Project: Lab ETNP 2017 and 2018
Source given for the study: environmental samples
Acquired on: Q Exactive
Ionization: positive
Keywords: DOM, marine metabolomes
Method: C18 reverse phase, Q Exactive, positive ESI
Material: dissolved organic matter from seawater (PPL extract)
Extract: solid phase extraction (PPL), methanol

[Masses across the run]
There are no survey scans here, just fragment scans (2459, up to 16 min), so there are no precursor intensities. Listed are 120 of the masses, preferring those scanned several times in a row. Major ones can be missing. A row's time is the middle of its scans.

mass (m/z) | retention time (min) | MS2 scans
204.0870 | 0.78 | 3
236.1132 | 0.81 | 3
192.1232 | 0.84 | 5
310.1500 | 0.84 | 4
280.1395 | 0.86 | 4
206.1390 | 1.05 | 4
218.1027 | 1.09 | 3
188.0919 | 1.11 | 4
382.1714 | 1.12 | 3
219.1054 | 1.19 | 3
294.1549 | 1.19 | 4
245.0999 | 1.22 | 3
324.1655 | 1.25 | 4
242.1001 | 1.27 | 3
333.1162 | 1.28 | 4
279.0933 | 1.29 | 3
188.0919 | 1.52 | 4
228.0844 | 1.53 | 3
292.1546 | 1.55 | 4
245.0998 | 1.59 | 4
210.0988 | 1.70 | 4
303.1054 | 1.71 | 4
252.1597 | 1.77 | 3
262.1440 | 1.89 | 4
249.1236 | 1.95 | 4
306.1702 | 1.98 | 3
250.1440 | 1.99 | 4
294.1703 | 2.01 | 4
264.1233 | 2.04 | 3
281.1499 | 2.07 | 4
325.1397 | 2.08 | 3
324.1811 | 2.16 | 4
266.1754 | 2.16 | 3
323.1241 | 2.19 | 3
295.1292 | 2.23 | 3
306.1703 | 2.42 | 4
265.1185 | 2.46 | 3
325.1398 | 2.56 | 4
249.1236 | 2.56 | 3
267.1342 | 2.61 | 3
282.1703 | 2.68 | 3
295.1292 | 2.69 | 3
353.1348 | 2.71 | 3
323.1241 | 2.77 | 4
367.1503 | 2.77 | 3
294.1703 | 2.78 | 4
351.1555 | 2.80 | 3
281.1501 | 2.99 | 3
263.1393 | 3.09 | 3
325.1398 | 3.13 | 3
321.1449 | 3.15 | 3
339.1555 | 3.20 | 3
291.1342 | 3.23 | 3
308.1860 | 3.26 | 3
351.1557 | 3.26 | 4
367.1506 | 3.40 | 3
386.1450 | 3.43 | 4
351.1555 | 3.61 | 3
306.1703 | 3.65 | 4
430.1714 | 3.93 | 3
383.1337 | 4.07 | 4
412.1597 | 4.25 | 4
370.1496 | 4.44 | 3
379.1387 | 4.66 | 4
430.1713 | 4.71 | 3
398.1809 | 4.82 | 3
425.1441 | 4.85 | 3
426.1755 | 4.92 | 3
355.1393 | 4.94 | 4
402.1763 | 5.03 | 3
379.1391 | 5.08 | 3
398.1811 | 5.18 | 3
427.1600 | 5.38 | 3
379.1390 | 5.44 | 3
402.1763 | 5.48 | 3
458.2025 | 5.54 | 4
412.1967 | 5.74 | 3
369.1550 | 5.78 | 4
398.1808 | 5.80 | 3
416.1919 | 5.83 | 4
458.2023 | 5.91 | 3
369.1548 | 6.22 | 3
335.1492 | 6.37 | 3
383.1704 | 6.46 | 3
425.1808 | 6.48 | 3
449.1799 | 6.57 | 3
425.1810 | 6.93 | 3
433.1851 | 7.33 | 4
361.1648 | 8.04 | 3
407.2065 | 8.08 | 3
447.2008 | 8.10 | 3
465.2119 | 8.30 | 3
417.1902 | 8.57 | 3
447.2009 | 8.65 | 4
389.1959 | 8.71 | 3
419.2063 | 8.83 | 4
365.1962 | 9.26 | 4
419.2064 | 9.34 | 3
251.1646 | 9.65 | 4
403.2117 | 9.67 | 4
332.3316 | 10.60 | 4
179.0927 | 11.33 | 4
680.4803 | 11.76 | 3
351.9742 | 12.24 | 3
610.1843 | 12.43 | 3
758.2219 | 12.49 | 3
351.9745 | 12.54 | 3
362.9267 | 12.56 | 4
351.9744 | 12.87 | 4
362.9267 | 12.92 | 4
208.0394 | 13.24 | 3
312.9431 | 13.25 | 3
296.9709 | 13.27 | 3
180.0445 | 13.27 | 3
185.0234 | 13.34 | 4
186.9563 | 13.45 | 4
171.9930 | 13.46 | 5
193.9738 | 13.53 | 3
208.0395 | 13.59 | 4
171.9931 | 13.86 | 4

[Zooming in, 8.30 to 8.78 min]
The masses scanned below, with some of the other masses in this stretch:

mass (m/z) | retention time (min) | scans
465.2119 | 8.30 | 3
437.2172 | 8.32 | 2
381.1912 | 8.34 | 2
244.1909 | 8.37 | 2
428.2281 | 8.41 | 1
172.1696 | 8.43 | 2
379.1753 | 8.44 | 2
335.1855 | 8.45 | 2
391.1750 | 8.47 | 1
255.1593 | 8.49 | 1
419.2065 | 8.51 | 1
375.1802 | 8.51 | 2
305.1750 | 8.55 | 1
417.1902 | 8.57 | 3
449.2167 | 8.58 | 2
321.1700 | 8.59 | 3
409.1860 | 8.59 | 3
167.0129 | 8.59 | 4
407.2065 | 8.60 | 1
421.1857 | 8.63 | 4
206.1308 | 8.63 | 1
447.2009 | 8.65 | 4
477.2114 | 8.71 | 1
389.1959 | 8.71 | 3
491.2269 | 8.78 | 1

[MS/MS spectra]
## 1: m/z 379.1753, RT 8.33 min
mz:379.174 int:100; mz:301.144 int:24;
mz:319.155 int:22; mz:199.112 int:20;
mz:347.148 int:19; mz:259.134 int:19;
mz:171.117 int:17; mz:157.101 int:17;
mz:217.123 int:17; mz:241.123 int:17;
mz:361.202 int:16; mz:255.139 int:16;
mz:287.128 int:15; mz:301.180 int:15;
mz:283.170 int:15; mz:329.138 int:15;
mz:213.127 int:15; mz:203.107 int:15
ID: Likely formula C20H26O7 ([M+H]+, ion C20H27O7+). Confidence 0.71.
Candidates for C20H26O7 [M+H]+, with the chance of each: COC(=O)CC1OC(=O)C=C2C3(C)CCCC(C)(C(C)=O)C3C(O)C3OC213 0.15; COC1C2OC(=O)C(C2C(C)C)C2C3OC3C3(CC(C(C)=O)C(=O)O3)C12C (in silico) 0.03; COC(=O)C(C)C1OC(=O)CC2C1CC1OC(=O)C3(C)CC4OC4C2(C)C13 (in silico) 0.03; something else 0.79
Peak assignments: m/z 157.101 C12H13+; m/z 171.117 C13H15+; m/z 199.112 C14H15O+; m/z 203.107 C13H15O2+; m/z 213.127 C15H17O+; m/z 217.123 C14H17O2+; m/z 241.123 C16H17O2+; m/z 255.139 C17H19O2+; m/z 259.134 C16H19O3+; m/z 283.170 C19H23O2+; m/z 287.128 C17H19O4+; m/z 301.144 C18H21O4+; m/z 301.180 C19H25O3+; m/z 319.155 C18H23O5+; m/z 329.138 C19H21O5+; m/z 347.148 C19H23O6+; m/z 379.174 precursor

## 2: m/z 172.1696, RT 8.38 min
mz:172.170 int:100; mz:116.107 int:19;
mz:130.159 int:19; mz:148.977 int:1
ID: Likely formula C10H21NO ([M+H]+, ion C10H22NO+). Confidence 0.98. Class: Carboxylic acids and derivatives.
Candidates for C10H21NO [M+H]+, with the chance of each: N,N-Dibutylacetamide, CCCCN(CCCC)C(C)=O 0.17; something else 0.83
Peak assignments: m/z 116.107 C6H14NO+; m/z 130.159 C8H20N+; m/z 172.170 precursor

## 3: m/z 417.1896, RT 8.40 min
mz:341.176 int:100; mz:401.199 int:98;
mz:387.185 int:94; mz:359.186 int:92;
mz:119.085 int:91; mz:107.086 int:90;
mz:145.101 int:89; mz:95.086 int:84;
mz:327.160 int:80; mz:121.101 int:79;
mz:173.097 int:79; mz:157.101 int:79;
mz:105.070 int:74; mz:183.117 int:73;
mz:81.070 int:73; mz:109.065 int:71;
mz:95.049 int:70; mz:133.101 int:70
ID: Best ion formula, uncertain: C23H29O7+. This scan alone may not settle the call. Confidence 0.77.
Peak assignments: m/z 81.070 C6H9+; m/z 95.049 C6H7O+; m/z 95.086 C7H11+; m/z 105.070 C8H9+; m/z 107.086 C8H11+; m/z 109.065 C7H9O+; m/z 119.085 C9H11+; m/z 121.101 C9H13+; m/z 133.101 C10H13+; m/z 145.101 C11H13+; m/z 157.101 C12H13+; m/z 183.117 C14H15+; m/z 327.160 C20H23O4+; m/z 341.176 C21H25O4+; m/z 359.186 C21H27O5+

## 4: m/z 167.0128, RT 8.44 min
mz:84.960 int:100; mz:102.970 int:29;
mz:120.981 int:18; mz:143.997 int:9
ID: Likely inorganic or metal-containing ion. Confidence 0.80.

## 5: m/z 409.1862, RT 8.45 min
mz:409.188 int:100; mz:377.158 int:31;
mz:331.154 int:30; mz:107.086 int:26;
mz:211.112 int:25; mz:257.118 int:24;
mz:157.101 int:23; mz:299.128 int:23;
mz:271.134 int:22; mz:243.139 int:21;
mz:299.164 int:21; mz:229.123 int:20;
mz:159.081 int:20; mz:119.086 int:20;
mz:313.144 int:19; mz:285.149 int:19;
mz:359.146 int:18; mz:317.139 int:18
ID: Best ion formula, uncertain: C21H29O8+. Confidence 0.81.
Peak assignments: m/z 107.086 C8H11+; m/z 119.086 C9H11+; m/z 157.101 C12H13+; m/z 159.081 C11H11O+; m/z 211.112 C15H15O+; m/z 229.123 C15H17O2+; m/z 243.139 C16H19O2+; m/z 257.118 C16H17O3+; m/z 271.134 C17H19O3+; m/z 285.149 C18H21O3+; m/z 299.128 C18H19O4+; m/z 299.164 C19H23O3+; m/z 313.144 C19H21O4+; m/z 317.139 C18H21O5+; m/z 331.154 C19H23O5+; m/z 409.188 precursor

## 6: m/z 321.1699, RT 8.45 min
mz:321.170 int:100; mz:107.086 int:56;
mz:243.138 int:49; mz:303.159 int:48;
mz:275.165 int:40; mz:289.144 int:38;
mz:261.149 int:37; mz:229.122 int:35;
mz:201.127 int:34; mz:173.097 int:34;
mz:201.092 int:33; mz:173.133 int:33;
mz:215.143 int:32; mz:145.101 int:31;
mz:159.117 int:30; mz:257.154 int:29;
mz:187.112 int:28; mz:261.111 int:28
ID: The ion is C18H25O5+. Confidence 1.00.
Peak assignments: m/z 107.086 C8H11+; m/z 145.101 C11H13+; m/z 159.117 C12H15+; m/z 173.133 C13H17+; m/z 187.112 C13H15O+; m/z 201.092 C13H13O2+; m/z 201.127 C14H17O+; m/z 215.143 C15H19O+; m/z 229.122 C15H17O2+; m/z 243.138 C16H19O2+; m/z 257.154 C17H21O2+; m/z 261.149 C16H21O3+; m/z 275.165 C17H23O3+; m/z 289.144 C17H21O4+; m/z 303.159 C18H23O4+; m/z 321.170 precursor

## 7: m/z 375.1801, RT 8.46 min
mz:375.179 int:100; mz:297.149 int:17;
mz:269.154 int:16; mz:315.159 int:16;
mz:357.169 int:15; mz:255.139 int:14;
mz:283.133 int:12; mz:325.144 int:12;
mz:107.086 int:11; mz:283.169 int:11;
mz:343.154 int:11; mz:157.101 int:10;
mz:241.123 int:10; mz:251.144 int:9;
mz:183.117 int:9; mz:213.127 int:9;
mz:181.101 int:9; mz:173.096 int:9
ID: The ion is C21H27O6+. Confidence 1.00.
Peak assignments: m/z 107.086 C8H11+; m/z 157.101 C12H13+; m/z 181.101 C14H13+; m/z 183.117 C14H15+; m/z 213.127 C15H17O+; m/z 241.123 C16H17O2+; m/z 251.144 C18H19O+; m/z 255.139 C17H19O2+; m/z 269.154 C18H21O2+; m/z 283.133 C18H19O3+; m/z 283.169 C19H23O2+; m/z 297.149 C19H21O3+; m/z 315.159 C19H23O4+; m/z 325.144 C20H21O4+; m/z 343.154 C20H23O5+; m/z 357.169 C21H25O5+; m/z 375.179 precursor

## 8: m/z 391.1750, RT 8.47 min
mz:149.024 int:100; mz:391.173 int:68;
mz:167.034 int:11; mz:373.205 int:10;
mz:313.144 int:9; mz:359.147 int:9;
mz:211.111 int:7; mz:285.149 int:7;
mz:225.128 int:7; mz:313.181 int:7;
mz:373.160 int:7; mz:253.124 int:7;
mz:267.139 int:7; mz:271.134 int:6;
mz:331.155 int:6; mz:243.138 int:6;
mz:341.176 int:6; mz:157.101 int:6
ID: Formula candidates: C21H27O7+ 0.89. If right, neutral C21H26O7, [M+H]+. Under C21H27O7+: fragment formulas: 331.155 C19H23O5+, 313.181 C20H25O3+, 313.144 C19H21O4+, 285.149 C18H21O3+, 271.134 C17H19O3+, 267.139 C18H19O2+, 243.138 C16H19O2+, 225.128 C16H17O+, 211.111 C15H15O+, 167.034 C8H7O4+, 157.101 C12H13+, 149.024 C8H5O3+. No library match.

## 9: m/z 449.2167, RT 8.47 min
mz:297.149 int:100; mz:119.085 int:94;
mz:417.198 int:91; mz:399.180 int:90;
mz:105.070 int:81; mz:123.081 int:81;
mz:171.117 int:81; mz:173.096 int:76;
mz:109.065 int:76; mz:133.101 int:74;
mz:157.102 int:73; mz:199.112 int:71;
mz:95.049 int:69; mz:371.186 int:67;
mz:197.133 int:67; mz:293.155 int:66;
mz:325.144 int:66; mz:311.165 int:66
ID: Likely formula C24H32O8 ([M+H]+, ion C24H33O8+). Confidence 0.83.
Peak assignments: m/z 95.049 C6H7O+; m/z 105.070 C8H9+; m/z 109.065 C7H9O+; m/z 119.085 C9H11+; m/z 123.081 C8H11O+; m/z 133.101 C10H13+; m/z 157.102 C12H13+; m/z 171.117 C13H15+; m/z 197.133 C15H17+; m/z 199.112 C14H15O+; m/z 297.149 C19H21O3+; m/z 311.165 C20H23O3+; m/z 371.186 C22H27O5+; m/z 399.180 C23H27O6+

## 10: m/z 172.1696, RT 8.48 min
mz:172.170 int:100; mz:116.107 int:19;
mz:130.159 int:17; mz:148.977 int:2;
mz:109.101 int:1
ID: Likely formula C10H21NO ([M+H]+, ion C10H22NO+). Confidence 0.98. Class: Carboxylic acids and derivatives.
Candidates for C10H21NO [M+H]+, with the chance of each: N,N-Dibutylacetamide, CCCCN(CCCC)C(C)=O 0.17; something else 0.83
Peak assignments: m/z 109.101 C8H13+; m/z 116.107 C6H14NO+; m/z 130.159 C8H20N+; m/z 172.170 precursor

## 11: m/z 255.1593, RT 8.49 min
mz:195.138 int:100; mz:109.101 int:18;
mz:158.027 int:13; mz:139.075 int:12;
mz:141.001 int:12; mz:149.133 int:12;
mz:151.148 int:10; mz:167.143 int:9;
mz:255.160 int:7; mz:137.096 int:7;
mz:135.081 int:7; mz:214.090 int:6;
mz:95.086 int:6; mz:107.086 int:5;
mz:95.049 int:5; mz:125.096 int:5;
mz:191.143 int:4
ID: The ion is C14H23O4+. Confidence 0.99.
Peak assignments: m/z 95.049 C6H7O+; m/z 95.086 C7H11+; m/z 107.086 C8H11+; m/z 109.101 C8H13+; m/z 125.096 C8H13O+; m/z 135.081 C9H11O+; m/z 137.096 C9H13O+; m/z 139.075 C8H11O2+; m/z 149.133 C11H17+; m/z 151.148 C11H19+; m/z 167.143 C11H19O+; m/z 191.143 C13H19O+; m/z 195.138 C12H19O2+; m/z 255.160 precursor

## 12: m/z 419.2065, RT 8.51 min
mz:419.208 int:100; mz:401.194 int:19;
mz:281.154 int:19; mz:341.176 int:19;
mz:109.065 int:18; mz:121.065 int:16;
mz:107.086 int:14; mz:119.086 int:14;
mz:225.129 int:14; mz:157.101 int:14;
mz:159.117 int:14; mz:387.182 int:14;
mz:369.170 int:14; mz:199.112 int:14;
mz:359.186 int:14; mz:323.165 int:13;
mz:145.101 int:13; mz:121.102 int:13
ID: Best ion formula, uncertain: C23H31O7+. Confidence 0.90.
Peak assignments: m/z 107.086 C8H11+; m/z 109.065 C7H9O+; m/z 119.086 C9H11+; m/z 121.065 C8H9O+; m/z 121.102 C9H13+; m/z 145.101 C11H13+; m/z 157.101 C12H13+; m/z 159.117 C12H15+; m/z 199.112 C14H15O+; m/z 281.154 C19H21O2+; m/z 323.165 C21H23O3+; m/z 341.176 C21H25O4+; m/z 359.186 C21H27O5+; m/z 369.170 C22H25O5+; m/z 387.182 C22H27O6+; m/z 419.208 precursor

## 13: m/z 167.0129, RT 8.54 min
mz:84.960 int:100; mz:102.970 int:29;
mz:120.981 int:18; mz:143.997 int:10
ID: Likely inorganic or metal-containing ion. Confidence 0.80.

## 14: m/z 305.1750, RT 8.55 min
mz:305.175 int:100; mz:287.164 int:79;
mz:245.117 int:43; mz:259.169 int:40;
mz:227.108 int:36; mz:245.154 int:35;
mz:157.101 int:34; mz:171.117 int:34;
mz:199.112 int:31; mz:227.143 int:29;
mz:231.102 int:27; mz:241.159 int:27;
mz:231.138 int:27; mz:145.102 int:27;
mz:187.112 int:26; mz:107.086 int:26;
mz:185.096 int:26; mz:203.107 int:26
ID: The ion is C18H25O4+. Confidence 0.99.
Peak assignments: m/z 107.086 C8H11+; m/z 145.102 C11H13+; m/z 157.101 C12H13+; m/z 171.117 C13H15+; m/z 185.096 C13H13O+; m/z 187.112 C13H15O+; m/z 199.112 C14H15O+; m/z 203.107 C13H15O2+; m/z 227.108 C15H15O2+; m/z 227.143 C16H19O+; m/z 231.102 C14H15O3+; m/z 231.138 C15H19O2+; m/z 241.159 C17H21O+; m/z 245.117 C15H17O3+; m/z 245.154 C16H21O2+; m/z 259.169 C17H23O2+; m/z 287.164 C18H23O3+; m/z 305.175 precursor

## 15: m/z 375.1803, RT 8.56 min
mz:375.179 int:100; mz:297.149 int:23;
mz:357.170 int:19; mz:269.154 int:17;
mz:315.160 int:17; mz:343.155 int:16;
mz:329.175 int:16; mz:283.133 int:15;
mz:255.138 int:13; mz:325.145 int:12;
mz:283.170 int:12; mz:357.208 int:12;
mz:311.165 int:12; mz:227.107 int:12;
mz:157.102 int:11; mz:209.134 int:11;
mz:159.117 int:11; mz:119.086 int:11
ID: The ion is C21H27O6+. Confidence 1.00.
Peak assignments: m/z 119.086 C9H11+; m/z 157.102 C12H13+; m/z 159.117 C12H15+; m/z 209.134 C16H17+; m/z 227.107 C15H15O2+; m/z 255.138 C17H19O2+; m/z 269.154 C18H21O2+; m/z 283.133 C18H19O3+; m/z 283.170 C19H23O2+; m/z 297.149 C19H21O3+; m/z 311.165 C20H23O3+; m/z 315.160 C19H23O4+; m/z 325.145 C20H21O4+; m/z 329.175 C20H25O4+; m/z 343.155 C20H23O5+; m/z 357.170 C21H25O5+; m/z 375.179 precursor

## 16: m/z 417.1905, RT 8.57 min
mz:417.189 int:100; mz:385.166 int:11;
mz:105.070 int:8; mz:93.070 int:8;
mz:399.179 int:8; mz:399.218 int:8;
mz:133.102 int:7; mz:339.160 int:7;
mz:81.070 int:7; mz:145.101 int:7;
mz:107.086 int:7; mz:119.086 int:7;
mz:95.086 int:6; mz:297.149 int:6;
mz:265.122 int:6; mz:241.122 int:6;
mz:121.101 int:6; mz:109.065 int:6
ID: The ion is C23H29O7+. Confidence 0.92.
Peak assignments: m/z 81.070 C6H9+; m/z 93.070 C7H9+; m/z 95.086 C7H11+; m/z 105.070 C8H9+; m/z 107.086 C8H11+; m/z 109.065 C7H9O+; m/z 119.086 C9H11+; m/z 121.101 C9H13+; m/z 133.102 C10H13+; m/z 145.101 C11H13+; m/z 241.122 C16H17O2+; m/z 265.122 C18H17O2+; m/z 297.149 C19H21O3+; m/z 339.160 C21H23O4+; m/z 385.166 C22H25O6+; m/z 417.189 precursor

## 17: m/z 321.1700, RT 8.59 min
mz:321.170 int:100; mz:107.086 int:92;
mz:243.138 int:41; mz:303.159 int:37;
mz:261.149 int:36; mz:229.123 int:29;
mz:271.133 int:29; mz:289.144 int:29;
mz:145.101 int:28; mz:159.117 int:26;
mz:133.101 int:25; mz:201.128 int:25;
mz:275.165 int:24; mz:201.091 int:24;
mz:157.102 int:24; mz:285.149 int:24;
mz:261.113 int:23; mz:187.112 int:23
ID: The ion is C18H25O5+. Confidence 1.00.
Peak assignments: m/z 107.086 C8H11+; m/z 133.101 C10H13+; m/z 145.101 C11H13+; m/z 157.102 C12H13+; m/z 159.117 C12H15+; m/z 187.112 C13H15O+; m/z 201.091 C13H13O2+; m/z 201.128 C14H17O+; m/z 229.123 C15H17O2+; m/z 243.138 C16H19O2+; m/z 261.113 C15H17O4+; m/z 261.149 C16H21O3+; m/z 271.133 C17H19O3+; m/z 275.165 C17H23O3+; m/z 285.149 C18H21O3+; m/z 289.144 C17H21O4+; m/z 303.159 C18H23O4+; m/z 321.170 precursor

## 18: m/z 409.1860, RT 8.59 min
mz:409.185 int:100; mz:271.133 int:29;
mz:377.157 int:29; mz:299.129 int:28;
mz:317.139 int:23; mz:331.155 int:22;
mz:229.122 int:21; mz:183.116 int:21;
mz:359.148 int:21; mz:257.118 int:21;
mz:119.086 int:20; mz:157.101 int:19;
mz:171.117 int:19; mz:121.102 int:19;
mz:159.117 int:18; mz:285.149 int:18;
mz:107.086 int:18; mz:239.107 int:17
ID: Likely formula C21H28O8 ([M+H]+, ion C21H29O8+). Confidence 0.84.
Peak assignments: m/z 107.086 C8H11+; m/z 119.086 C9H11+; m/z 121.102 C9H13+; m/z 157.101 C12H13+; m/z 159.117 C12H15+; m/z 171.117 C13H15+; m/z 183.116 C14H15+; m/z 229.122 C15H17O2+; m/z 257.118 C16H17O3+; m/z 271.133 C17H19O3+; m/z 285.149 C18H21O3+; m/z 299.129 C18H19O4+; m/z 317.139 C18H21O5+; m/z 331.155 C19H23O5+; m/z 359.148 C20H23O6+; m/z 409.185 precursor

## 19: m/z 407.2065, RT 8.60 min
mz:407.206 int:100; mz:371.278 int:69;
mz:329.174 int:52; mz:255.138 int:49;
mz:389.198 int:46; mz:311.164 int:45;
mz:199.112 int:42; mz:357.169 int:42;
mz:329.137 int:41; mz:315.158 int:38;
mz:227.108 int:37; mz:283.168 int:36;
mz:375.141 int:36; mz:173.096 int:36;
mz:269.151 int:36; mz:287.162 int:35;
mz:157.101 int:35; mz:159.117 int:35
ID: Likely formula C22H30O7 ([M+H]+, ion C22H31O7+). Confidence 0.86.
Peak assignments: m/z 157.101 C12H13+; m/z 159.117 C12H15+; m/z 199.112 C14H15O+; m/z 227.108 C15H15O2+; m/z 255.138 C17H19O2+; m/z 311.164 C20H23O3+; m/z 389.198 C22H29O6+; m/z 407.206 precursor

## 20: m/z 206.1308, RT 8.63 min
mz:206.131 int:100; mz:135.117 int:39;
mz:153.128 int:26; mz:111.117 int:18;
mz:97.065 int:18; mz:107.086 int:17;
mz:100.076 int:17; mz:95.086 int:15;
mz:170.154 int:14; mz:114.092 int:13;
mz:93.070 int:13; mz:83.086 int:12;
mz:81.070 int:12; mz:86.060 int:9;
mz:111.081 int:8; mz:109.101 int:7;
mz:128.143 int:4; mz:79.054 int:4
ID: Best ion formula, uncertain: C10H21ClNO+. Confidence 0.80.
Peak assignments: m/z 79.054 C6H7+; m/z 81.070 C6H9+; m/z 83.086 C6H11+; m/z 86.060 C4H8NO+; m/z 93.070 C7H9+; m/z 95.086 C7H11+; m/z 97.065 C6H9O+; m/z 100.076 C5H10NO+; m/z 107.086 C8H11+; m/z 109.101 C8H13+; m/z 111.081 C7H11O+; m/z 111.117 C8H15+; m/z 114.092 C6H12NO+; m/z 128.143 C8H18N+; m/z 170.154 C10H20NO+; m/z 206.131 precursor

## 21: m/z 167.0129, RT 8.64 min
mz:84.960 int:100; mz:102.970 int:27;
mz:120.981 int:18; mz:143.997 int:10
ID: Likely inorganic or metal-containing ion. Confidence 0.80.

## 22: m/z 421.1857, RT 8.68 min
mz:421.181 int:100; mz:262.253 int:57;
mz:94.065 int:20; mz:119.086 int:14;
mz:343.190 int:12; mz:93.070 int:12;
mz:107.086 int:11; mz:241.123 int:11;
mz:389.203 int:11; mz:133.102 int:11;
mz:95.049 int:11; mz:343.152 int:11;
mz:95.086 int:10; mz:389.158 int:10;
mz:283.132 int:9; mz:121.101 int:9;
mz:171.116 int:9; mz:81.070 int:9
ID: Precursor loses C6H12O6 to 241.123. Small ions: 133.102 C10H13+, 121.101 C9H13+, 119.086 C9H11+, 107.086 C8H11+, 95.086 C7H11+, 95.049 C6H7O+, 94.065 C6H8N+, 93.070 C7H9+, 81.070 C6H9+. No formula scored well. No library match.

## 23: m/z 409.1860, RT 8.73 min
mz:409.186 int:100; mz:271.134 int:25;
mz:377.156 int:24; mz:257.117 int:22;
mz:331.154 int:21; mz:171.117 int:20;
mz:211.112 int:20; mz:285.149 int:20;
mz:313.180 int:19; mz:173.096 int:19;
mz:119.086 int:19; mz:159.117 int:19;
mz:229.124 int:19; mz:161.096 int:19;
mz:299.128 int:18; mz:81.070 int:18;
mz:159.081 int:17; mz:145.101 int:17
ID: Best ion formula, uncertain: C21H29O8+. Confidence 0.57.
Peak assignments: m/z 81.070 C6H9+; m/z 119.086 C9H11+; m/z 145.101 C11H13+; m/z 159.081 C11H11O+; m/z 159.117 C12H15+; m/z 161.096 C11H13O+; m/z 171.117 C13H15+; m/z 211.112 C15H15O+; m/z 229.124 C15H17O2+; m/z 257.117 C16H17O3+; m/z 271.134 C17H19O3+; m/z 285.149 C18H21O3+; m/z 299.128 C18H19O4+; m/z 313.180 C20H25O3+; m/z 331.154 C19H23O5+; m/z 409.186 precursor

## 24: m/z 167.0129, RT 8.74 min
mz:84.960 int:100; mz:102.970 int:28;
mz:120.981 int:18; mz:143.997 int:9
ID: Likely inorganic or metal-containing ion. Confidence 0.80.

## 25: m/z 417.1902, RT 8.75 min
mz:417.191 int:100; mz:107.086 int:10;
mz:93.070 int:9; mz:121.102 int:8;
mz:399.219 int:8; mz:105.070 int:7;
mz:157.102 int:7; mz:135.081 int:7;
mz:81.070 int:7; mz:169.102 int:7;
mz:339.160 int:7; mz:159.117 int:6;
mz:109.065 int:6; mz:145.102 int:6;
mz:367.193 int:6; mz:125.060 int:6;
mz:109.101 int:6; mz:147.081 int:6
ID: Best ion formula, uncertain: C23H29O7+. Confidence 0.81.
Peak assignments: m/z 81.070 C6H9+; m/z 93.070 C7H9+; m/z 105.070 C8H9+; m/z 107.086 C8H11+; m/z 109.065 C7H9O+; m/z 109.101 C8H13+; m/z 121.102 C9H13+; m/z 125.060 C7H9O2+; m/z 135.081 C9H11O+; m/z 145.102 C11H13+; m/z 147.081 C10H11O+; m/z 157.102 C12H13+; m/z 159.117 C12H15+; m/z 169.102 C13H13+; m/z 339.160 C21H23O4+; m/z 417.191 precursor

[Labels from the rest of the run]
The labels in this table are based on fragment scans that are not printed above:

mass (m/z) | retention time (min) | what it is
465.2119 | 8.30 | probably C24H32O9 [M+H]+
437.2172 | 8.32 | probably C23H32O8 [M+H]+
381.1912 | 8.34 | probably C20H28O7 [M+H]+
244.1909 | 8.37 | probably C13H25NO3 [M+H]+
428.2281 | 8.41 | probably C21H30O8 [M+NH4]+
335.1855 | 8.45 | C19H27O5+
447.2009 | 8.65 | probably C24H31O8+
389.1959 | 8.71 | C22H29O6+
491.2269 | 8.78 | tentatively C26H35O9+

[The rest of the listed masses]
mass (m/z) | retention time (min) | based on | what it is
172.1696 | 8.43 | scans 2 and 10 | probably C10H21NO [M+H]+
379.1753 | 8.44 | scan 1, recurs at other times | probably C20H26O7 [M+H]+ (perhaps background, or a peak's tail)
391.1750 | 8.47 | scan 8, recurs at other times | unknown (perhaps background, or a peak's tail)
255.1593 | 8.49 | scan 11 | C14H23O4+
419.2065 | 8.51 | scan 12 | tentatively C23H31O7+
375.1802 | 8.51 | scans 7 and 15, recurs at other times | C21H27O6+ (perhaps background, or a peak's tail)
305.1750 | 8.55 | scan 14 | C18H25O4+
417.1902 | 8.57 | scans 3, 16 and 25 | tentatively C23H29O7+
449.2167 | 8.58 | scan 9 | probably C24H32O8 [M+H]+
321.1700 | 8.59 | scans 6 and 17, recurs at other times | C18H25O5+ (perhaps background, or a peak's tail)
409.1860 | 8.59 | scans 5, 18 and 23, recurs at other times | probably C21H28O8 [M+H]+ (perhaps background, or a peak's tail)
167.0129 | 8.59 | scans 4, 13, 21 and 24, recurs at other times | probably an inorganic or metal-containing ion (perhaps background, or a peak's tail)
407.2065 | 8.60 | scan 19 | probably C22H30O7 [M+H]+
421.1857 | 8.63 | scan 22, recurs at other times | unknown (perhaps background, or a peak's tail)
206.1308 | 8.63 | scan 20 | tentatively C10H21ClNO+
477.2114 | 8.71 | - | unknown